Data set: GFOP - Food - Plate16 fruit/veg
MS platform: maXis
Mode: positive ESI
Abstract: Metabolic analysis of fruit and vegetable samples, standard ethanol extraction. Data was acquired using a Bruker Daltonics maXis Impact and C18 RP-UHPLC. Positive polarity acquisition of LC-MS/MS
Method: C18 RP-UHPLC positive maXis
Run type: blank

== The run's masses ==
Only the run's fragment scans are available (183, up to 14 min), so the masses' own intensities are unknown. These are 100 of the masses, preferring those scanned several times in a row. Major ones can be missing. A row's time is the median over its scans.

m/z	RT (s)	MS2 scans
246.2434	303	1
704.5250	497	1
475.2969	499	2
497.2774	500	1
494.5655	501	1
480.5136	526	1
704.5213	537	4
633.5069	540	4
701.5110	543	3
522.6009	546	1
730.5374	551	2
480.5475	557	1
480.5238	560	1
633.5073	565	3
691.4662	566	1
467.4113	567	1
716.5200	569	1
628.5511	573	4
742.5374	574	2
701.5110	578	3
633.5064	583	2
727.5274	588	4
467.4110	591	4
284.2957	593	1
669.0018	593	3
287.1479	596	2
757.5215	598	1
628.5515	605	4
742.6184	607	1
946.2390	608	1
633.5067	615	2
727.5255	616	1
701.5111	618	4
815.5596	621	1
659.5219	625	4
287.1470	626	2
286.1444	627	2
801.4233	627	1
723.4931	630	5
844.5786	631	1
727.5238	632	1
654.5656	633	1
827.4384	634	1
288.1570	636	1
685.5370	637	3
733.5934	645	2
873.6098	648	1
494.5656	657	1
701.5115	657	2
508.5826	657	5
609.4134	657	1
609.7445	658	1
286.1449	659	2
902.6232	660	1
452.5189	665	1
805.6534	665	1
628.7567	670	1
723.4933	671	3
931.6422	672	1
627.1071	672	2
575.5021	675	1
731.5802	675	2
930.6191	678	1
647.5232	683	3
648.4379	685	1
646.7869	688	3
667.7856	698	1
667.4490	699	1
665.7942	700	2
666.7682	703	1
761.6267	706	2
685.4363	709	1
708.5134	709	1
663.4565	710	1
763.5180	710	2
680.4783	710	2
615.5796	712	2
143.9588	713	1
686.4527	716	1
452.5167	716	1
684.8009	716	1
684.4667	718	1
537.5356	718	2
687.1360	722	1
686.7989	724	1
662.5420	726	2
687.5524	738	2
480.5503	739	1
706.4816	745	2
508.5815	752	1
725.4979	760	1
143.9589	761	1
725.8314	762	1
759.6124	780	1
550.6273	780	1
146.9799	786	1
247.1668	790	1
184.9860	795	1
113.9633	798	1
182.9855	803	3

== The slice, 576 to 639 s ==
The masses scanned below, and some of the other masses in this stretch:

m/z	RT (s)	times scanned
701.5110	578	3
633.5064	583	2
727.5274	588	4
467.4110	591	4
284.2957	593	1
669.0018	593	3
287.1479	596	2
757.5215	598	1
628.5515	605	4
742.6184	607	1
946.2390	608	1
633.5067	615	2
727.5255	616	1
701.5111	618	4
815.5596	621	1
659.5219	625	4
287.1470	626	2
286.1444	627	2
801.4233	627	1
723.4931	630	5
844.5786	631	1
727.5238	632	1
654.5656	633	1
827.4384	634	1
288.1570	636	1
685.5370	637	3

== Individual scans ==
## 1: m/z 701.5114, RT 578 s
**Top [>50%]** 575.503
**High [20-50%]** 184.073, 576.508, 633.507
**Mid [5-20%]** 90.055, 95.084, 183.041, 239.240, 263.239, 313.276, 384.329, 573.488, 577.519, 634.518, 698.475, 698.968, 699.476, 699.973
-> [M+H]+ of C39H73O8P; a weak lead is CCCCCC=CCC=CCCCCCCCC(=O)OCC(COP(=O)(O)OCC)OC(=O)CCCCCCCCCCCCCCC or something close to it.
Peaks:
183.041 = C5H12O5P+
573.488 = C37H65O4+
575.503 = C37H67O4+
577.519 = C37H69O4+

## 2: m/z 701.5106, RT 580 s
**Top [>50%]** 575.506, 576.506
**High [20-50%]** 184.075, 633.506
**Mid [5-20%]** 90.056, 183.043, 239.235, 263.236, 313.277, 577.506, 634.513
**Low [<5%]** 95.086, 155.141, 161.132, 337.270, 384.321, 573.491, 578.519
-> Tentative composition C39H74O8P+. This scan alone may not settle the call.

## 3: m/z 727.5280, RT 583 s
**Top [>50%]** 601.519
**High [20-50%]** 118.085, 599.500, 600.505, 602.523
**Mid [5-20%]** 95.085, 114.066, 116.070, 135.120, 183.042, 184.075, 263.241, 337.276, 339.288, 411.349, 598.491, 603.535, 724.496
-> [M+H]+ of C41H75O8P; a weak lead is CCCCCC=CCC=CCCCCCCCC(=O)OC(COC(=O)CCCCCCCC=CCCCCCCCC)COP(=O)(O)OCC or something close to it.
Peaks:
95.085 = C7H11+
183.042 = C5H12O5P+
339.288 = C21H39O3+
599.500 = C39H67O4+
601.519 = C39H69O4+
603.535 = C39H71O4+

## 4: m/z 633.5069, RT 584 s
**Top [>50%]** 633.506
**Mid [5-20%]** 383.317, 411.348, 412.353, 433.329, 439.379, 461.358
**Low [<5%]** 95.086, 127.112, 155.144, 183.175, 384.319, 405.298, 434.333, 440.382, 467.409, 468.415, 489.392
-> Ion C37H70NaO6+, likely [M+Na]+ of C37H70O6; structure open. Likely class: Glycerolipids.
Peaks:
95.086 = C7H11+
127.112 = C8H15O+
155.144 = C10H19O+
183.175 = C12H23O+
383.317 = C23H43O4+
405.298 = C23H42NaO4+
411.348 = C25H47O4+
433.329 = C25H46NaO4+
439.379 = C27H51O4+
461.358 = C27H50NaO4+
489.392 = C29H54NaO4+
633.506 = C37H70NaO6+ precursor

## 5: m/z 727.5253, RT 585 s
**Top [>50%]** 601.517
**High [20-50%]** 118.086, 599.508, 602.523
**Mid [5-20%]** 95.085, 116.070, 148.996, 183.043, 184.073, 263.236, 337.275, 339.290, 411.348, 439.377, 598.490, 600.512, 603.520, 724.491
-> [M+H]+ of C41H75O8P; a weak lead is CCCCCC=CCC=CCCCCCCCC(=O)OC(COC(=O)CCCCCCCC=CCCCCCCCC)COP(=O)(O)OCC or something close to it.

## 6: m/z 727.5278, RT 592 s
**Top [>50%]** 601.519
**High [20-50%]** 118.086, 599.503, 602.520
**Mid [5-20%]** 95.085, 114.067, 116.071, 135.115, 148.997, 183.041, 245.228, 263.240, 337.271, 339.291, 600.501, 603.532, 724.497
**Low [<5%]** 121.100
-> Ion C41H76O8P+, likely [M+H]+ of C41H75O8P; structure open.
Peaks:
95.085 = C7H11+
121.100 = C9H13+
183.041 = C5H12O5P+
339.291 = C21H39O3+
599.503 = C39H67O4+
601.519 = C39H69O4+
603.532 = C39H71O4+
Ranked candidates for C41H75O8P [M+H]+:
CCCCCC=CCC=CCCCCCCCC(=O)OC(COC(=O)CCCCCCCC=CCCCCCCCC)COP(=O)(O)OCC: 0.20
CCCCCC=CCC=CCCCCCCCCCC(=O)OC(COC(=O)CCCCCCCC=CCCCCCC)COP(=O)(O)OCC: 0.05
CCCCCCC=CCC=CCCCCCCCC(=O)OC(COC(=O)CCCCCCCC=CCCCCCCC)COP(=O)(O)OCC: 0.03
something else: 0.72

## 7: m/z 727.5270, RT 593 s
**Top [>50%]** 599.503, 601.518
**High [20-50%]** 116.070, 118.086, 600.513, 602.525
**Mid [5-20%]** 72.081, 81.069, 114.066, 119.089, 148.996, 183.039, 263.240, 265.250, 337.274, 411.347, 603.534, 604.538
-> Ion C41H76O8P+, likely [M+H]+ of C41H75O8P; structure open.
Peaks:
81.069 = C6H9+
337.274 = C21H37O3+
411.347 = C25H47O4+
599.503 = C39H67O4+
600.513 = C39H68O4+•
601.518 = C39H69O4+
602.525 = C39H70O4+•
603.534 = C39H71O4+
Ranked candidates for C41H75O8P [M+H]+:
CCCCCC=CCC=CCCCCCCCC(=O)OC(COC(=O)CCCCCCCC=CCCCCCCCC)COP(=O)(O)OCC: 0.20
CCCCCC=CCC=CCCCCCCCCCC(=O)OC(COC(=O)CCCCCCCC=CCCCCCC)COP(=O)(O)OCC: 0.05
CCCCCCC=CCC=CCCCCCCCC(=O)OC(COC(=O)CCCCCCCC=CCCCCCCC)COP(=O)(O)OCC: 0.03
something else: 0.72

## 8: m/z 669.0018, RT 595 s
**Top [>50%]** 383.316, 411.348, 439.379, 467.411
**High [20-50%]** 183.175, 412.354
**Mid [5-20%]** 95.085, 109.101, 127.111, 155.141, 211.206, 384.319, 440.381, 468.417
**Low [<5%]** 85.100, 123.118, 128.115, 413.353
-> Small ions: 109.101 C8H13+, 95.085 C7H11+.

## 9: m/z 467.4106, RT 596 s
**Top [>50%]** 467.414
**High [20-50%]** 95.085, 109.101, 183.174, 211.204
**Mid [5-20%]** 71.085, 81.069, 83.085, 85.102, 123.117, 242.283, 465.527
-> Small ions: 123.117 C9H15+, 109.101 C8H13+, 95.085 C7H11+, 83.085 C6H11+, 81.069 C6H9+. Formula candidates: C30H51N4+, score 0.33.

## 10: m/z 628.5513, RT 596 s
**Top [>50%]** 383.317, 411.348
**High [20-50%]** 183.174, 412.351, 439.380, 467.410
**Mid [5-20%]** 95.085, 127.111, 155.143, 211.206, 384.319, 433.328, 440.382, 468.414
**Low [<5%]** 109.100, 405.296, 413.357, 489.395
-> Level 3: TG 34:0 | C37H70O6 | [M+NH4]+.
Peaks:
95.085 = C7H11+
109.100 = C8H13+
127.111 = C8H15O+
155.143 = C10H19O+
183.174 = C12H23O+
211.206 = C14H27O+
383.317 = C23H43O4+
411.348 = C25H47O4+
439.380 = C27H51O4+
467.410 = C29H55O4+

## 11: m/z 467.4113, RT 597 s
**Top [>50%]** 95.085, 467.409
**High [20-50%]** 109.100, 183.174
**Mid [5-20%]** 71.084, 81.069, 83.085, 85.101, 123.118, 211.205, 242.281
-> Formula candidates: C29H55O4+, score 0.55. Top candidate: [M+H]+ of C29H54O4. If C29H55O4+: assigned product ions: 211.205 C14H27O+, 183.174 C12H23O+, 123.118 C9H15+, 109.100 C8H13+, 95.085 C7H11+, 85.101 C6H13+, 83.085 C6H11+, 81.069 C6H9+.

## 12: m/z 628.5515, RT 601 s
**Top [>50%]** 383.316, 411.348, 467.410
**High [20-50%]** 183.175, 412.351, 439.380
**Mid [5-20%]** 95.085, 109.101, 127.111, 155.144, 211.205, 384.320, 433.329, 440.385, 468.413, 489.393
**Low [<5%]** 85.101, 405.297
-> Level 3: TG 34:0 | C37H70O6 | [M+NH4]+.
Peaks:
85.101 = C6H13+
95.085 = C7H11+
109.101 = C8H13+
127.111 = C8H15O+
155.144 = C10H19O+
183.175 = C12H23O+
211.205 = C14H27O+
383.316 = C23H43O4+
411.348 = C25H47O4+
439.380 = C27H51O4+
467.410 = C29H55O4+

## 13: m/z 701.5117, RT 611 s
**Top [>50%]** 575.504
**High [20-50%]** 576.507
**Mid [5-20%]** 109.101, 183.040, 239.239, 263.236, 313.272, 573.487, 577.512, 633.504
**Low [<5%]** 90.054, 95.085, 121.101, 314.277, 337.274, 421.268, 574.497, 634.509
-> [M+H]+ of C39H73O8P; a weak lead is 1-palmitoyl-2-linoleoyl-glycero-3-phosphoethanol, CCCCCC=CCC=CCCCCCCCC(=O)OC(COC(=O)CCCCCCCCCCCCCCC)COP(=O)(O)OCC or something close to it.
Peaks:
95.085 = C7H11+
109.101 = C8H13+
263.236 = C18H31O+
313.272 = C19H37O3+
573.487 = C37H65O4+
575.504 = C37H67O4+

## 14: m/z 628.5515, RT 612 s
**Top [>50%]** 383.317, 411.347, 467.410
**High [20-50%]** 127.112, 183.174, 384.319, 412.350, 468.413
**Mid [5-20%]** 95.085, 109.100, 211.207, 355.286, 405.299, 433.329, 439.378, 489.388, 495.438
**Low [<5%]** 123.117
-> Lipid: TG 34:0 (C37H70O6, [M+NH4]+).
Peaks:
95.085 = C7H11+
109.100 = C8H13+
123.117 = C9H15+
127.112 = C8H15O+
183.174 = C12H23O+
383.317 = C23H43O4+
411.347 = C25H47O4+
439.378 = C27H51O4+
467.410 = C29H55O4+
495.438 = C31H59O4+

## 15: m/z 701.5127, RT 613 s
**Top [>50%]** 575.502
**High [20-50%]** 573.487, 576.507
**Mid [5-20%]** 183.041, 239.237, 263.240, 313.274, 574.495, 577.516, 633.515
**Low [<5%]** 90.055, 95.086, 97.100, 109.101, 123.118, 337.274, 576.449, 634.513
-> [M+H]+ of C39H73O8P; a weak lead is 1-palmitoyl-2-linoleoyl-glycero-3-phosphoethanol, CCCCCC=CCC=CCCCCCCCC(=O)OC(COC(=O)CCCCCCCCCCCCCCC)COP(=O)(O)OCC or something close to it. Likely class: Glycerophospholipids.
Peaks:
109.101 = C8H13+
183.041 = C5H12O5P+
239.237 = C16H31O+
313.274 = C19H37O3+
337.274 = C21H37O3+
573.487 = C37H65O4+
575.502 = C37H67O4+
577.516 = C37H69O4+

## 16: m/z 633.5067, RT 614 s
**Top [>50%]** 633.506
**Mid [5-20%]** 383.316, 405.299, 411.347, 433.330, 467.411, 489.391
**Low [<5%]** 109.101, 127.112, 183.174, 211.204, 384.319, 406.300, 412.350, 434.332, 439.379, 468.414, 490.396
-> Ion C37H70NaO6+, likely [M+Na]+ of C37H70O6; structure open. Likely class: Glycerolipids.
Peaks:
109.101 = C8H13+
127.112 = C8H15O+
183.174 = C12H23O+
211.204 = C14H27O+
383.316 = C23H43O4+
405.299 = C23H42NaO4+
411.347 = C25H47O4+
433.330 = C25H46NaO4+
439.379 = C27H51O4+
467.411 = C29H55O4+
489.391 = C29H54NaO4+
633.506 = C37H70NaO6+ precursor

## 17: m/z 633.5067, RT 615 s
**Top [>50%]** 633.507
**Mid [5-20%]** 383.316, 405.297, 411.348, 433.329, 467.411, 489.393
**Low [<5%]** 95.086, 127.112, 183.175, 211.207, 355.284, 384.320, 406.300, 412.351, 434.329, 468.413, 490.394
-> Ion C37H70NaO6+, likely [M+Na]+ of C37H70O6; structure open. Likely class: Glycerolipids.
Peaks:
95.086 = C7H11+
127.112 = C8H15O+
183.175 = C12H23O+
355.284 = C21H39O4+
383.316 = C23H43O4+
405.297 = C23H42NaO4+
411.348 = C25H47O4+
433.329 = C25H46NaO4+
467.411 = C29H55O4+
489.393 = C29H54NaO4+
633.507 = C37H70NaO6+ precursor

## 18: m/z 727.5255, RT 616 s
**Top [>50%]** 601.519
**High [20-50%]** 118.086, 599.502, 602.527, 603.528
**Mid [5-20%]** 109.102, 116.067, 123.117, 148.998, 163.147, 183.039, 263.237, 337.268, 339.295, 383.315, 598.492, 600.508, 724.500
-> Ion C41H76O8P+, likely [M+H]+ of C41H75O8P; structure open.
Peaks:
109.102 = C8H13+
123.117 = C9H15+
263.237 = C18H31O+
383.315 = C23H43O4+
598.492 = C39H66O4+•
599.502 = C39H67O4+
600.508 = C39H68O4+•
601.519 = C39H69O4+
602.527 = C39H70O4+•
Ranked candidates for C41H75O8P [M+H]+:
CCCCCC=CCC=CCCCCCCCC(=O)OC(COC(=O)CCCCCCCC=CCCCCCCCC)COP(=O)(O)OCC: 0.20
CCCCCC=CCC=CCCCCCCCCCC(=O)OC(COC(=O)CCCCCCCC=CCCCCCC)COP(=O)(O)OCC: 0.05
CCCCCCC=CCC=CCCCCCCCC(=O)OC(COC(=O)CCCCCCCC=CCCCCCCC)COP(=O)(O)OCC: 0.03
something else: 0.72

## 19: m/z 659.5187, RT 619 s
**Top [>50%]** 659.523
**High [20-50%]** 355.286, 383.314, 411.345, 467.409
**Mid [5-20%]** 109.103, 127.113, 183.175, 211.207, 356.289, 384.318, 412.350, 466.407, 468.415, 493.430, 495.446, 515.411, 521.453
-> Ion C39H72NaO6+, likely [M+Na]+ of C39H72O6; structure open. This scan alone may not settle the call.
Peaks:
183.175 = C12H23O+
355.286 = C21H39O4+
659.523 = C39H72NaO6+ precursor

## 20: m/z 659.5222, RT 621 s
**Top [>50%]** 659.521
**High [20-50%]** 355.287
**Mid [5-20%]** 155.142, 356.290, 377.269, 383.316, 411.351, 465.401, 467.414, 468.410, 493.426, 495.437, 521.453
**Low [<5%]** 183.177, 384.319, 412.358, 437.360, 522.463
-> Ion formula C39H72NaO6+; adduct and structure open. This scan alone may not settle the call.

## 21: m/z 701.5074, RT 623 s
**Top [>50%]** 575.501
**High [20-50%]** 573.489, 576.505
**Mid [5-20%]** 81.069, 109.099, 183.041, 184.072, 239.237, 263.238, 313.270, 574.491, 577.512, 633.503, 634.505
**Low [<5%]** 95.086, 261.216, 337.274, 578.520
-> [M+H]+ of C39H73O8P; a weak lead is 1-palmitoyl-2-linoleoyl-glycero-3-phosphoethanol, CCCCCC=CCC=CCCCCCCCC(=O)OC(COC(=O)CCCCCCCCCCCCCCC)COP(=O)(O)OCC or something close to it. Likely class: Glycerophospholipids.
Peaks:
81.069 = C6H9+
95.086 = C7H11+
183.041 = C5H12O5P+
239.237 = C16H31O+
263.238 = C18H31O+
337.274 = C21H37O3+
573.489 = C37H65O4+
575.501 = C37H67O4+

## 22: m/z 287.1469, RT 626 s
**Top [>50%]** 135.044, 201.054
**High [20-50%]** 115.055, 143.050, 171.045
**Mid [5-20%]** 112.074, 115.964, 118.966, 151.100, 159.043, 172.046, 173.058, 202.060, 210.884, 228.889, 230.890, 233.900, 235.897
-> Ion formula C17H20NO3+; adduct and structure open. Likely class: Benzodioxoles. What was isolated is the M+1 isotope of that ion.

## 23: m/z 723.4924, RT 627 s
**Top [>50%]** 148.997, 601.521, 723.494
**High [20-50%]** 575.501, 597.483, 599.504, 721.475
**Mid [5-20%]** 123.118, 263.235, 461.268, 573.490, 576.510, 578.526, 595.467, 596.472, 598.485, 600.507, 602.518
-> Ion formula C41H72O8P+; adduct and structure open. This scan alone may not settle the call.

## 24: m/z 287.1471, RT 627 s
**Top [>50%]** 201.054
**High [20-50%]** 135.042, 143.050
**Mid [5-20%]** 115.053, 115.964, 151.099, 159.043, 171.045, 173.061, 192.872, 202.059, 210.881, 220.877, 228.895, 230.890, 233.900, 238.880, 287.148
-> Ion formula C17H20NO3+; adduct and structure open. What was isolated is the M+1 isotope of that ion.

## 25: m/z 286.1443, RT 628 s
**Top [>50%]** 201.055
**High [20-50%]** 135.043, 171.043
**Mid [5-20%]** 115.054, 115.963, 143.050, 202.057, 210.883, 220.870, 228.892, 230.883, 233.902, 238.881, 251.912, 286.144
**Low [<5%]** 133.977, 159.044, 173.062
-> Ion formula C17H20NO3+; adduct and structure open. Likely class: Benzodioxoles.
Peaks:
115.054 = C9H7+
135.043 = C8H7O2+
143.050 = C10H7O+
159.044 = C10H7O2+
171.043 = C11H7O2+
201.055 = C12H9O3+ (C5H11N lost)
286.144 = C17H20NO3+ precursor

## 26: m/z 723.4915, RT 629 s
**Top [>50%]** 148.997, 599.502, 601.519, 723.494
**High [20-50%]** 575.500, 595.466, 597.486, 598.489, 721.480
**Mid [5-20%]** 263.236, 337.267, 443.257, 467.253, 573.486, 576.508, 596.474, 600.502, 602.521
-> Tentative composition C41H72O8P+. This scan alone may not settle the call.
Peaks:
263.236 = C18H31O+
443.257 = C23H40O6P+
467.253 = C25H40O6P+
573.486 = C37H65O4+
576.508 = C37H68O4+•
599.502 = C39H67O4+
601.519 = C39H69O4+
723.494 = C41H72O8P+ precursor
Ranked candidates for C41H71O8P [M+H]+:
CCC=CCC=CCC=CCCCCCCCC(=O)OC(COC(=O)CCCCCCCC=CCC=CCCCCC)COP(=O)(O)OCC: 0.29
something else: 0.71

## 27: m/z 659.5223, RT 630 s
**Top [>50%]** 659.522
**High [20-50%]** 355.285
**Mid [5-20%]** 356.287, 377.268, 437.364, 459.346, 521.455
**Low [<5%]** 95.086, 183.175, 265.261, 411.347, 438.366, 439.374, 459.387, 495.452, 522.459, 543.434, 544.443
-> Ion C39H72NaO6+, likely [M+Na]+ of C39H72O6; structure open. Likely class: Glycerolipids.
Peaks:
95.086 = C7H11+
183.175 = C12H23O+
355.285 = C21H39O4+
411.347 = C25H47O4+
437.364 = C27H49O4+
439.374 = C25H52NaO4+
459.346 = C27H48NaO4+
495.452 = C33H60NaO+
659.522 = C39H72NaO6+ precursor

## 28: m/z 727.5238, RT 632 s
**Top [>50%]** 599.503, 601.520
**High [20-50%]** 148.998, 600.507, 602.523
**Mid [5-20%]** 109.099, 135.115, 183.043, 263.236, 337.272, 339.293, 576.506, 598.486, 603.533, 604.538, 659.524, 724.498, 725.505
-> [M+H]+ of C41H75O8P; a weak lead is CCCCCC=CCC=CCCCCCCCC(=O)OC(COC(=O)CCCCCCCC=CCCCCCCCC)COP(=O)(O)OCC or something close to it.
Peaks:
263.236 = C18H31O+
337.272 = C21H37O3+
599.503 = C39H67O4+
601.520 = C39H69O4+
603.533 = C39H71O4+

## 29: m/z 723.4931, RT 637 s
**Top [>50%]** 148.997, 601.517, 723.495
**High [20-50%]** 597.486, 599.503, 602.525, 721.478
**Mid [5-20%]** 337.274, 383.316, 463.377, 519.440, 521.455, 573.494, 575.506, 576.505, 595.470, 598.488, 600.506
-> [M+Na]+ of C39H73O8P; a weak lead is CCCCCC=CCC=CCCCCCCCC(=O)OCC(COP(=O)(O)OCC)OC(=O)CCCCCCCCCCCCCCC or something close to it. Likely class: Glycerophospholipids. This ion alone may not settle the call.
Peaks:
148.997 = C2H7NaO4P+
337.274 = C21H37O3+
383.316 = C23H43O4+
599.503 = C37H68NaO4+
601.517 = C37H70NaO4+
723.495 = C39H73NaO8P+ precursor

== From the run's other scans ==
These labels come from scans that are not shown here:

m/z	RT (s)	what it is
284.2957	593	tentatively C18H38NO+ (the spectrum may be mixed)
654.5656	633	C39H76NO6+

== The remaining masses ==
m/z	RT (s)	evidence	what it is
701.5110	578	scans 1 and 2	tentatively CCCCCC=CCC=CCCCCCCCC(=O)OCC(COP(=O)(O)OCC)OC(=O)CCCCCCCCCCCCCCC or an isomer, C39H73O8P [M+H]+
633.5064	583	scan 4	probably C37H70O6 [M+Na]+
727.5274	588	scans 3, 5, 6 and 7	tentatively CCCCCC=CCC=CCCCCCCCC(=O)OC(COC(=O)CCCCCCCC=CCCCCCCCC)COP(=O)(O)OCC or an isomer, C41H75O8P [M+H]+
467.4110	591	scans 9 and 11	unknown
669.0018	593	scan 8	unknown
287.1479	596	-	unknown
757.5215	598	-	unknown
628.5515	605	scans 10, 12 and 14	TG 34:0, C37H70O6 [M+NH4]+
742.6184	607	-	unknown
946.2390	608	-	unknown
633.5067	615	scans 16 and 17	probably C37H70O6 [M+Na]+
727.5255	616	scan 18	probably C41H75O8P [M+H]+
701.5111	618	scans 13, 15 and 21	tentatively 1-palmitoyl-2-linoleoyl-glycero-3-phosphoethanol or an isomer, C39H73O8P [M+H]+
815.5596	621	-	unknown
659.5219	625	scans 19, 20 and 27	probably C39H72O6 [M+Na]+
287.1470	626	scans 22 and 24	perhaps an isotope peak of C17H20NO3+
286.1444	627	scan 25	C17H20NO3+
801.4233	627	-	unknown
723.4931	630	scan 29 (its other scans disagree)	tentatively CCCCCC=CCC=CCCCCCCCC(=O)OCC(COP(=O)(O)OCC)OC(=O)CCCCCCCCCCCCCCC or an isomer, C39H73O8P [M+Na]+
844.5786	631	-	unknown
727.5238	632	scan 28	tentatively CCCCCC=CCC=CCCCCCCCC(=O)OC(COC(=O)CCCCCCCC=CCCCCCCCC)COP(=O)(O)OCC or an isomer, C41H75O8P [M+H]+
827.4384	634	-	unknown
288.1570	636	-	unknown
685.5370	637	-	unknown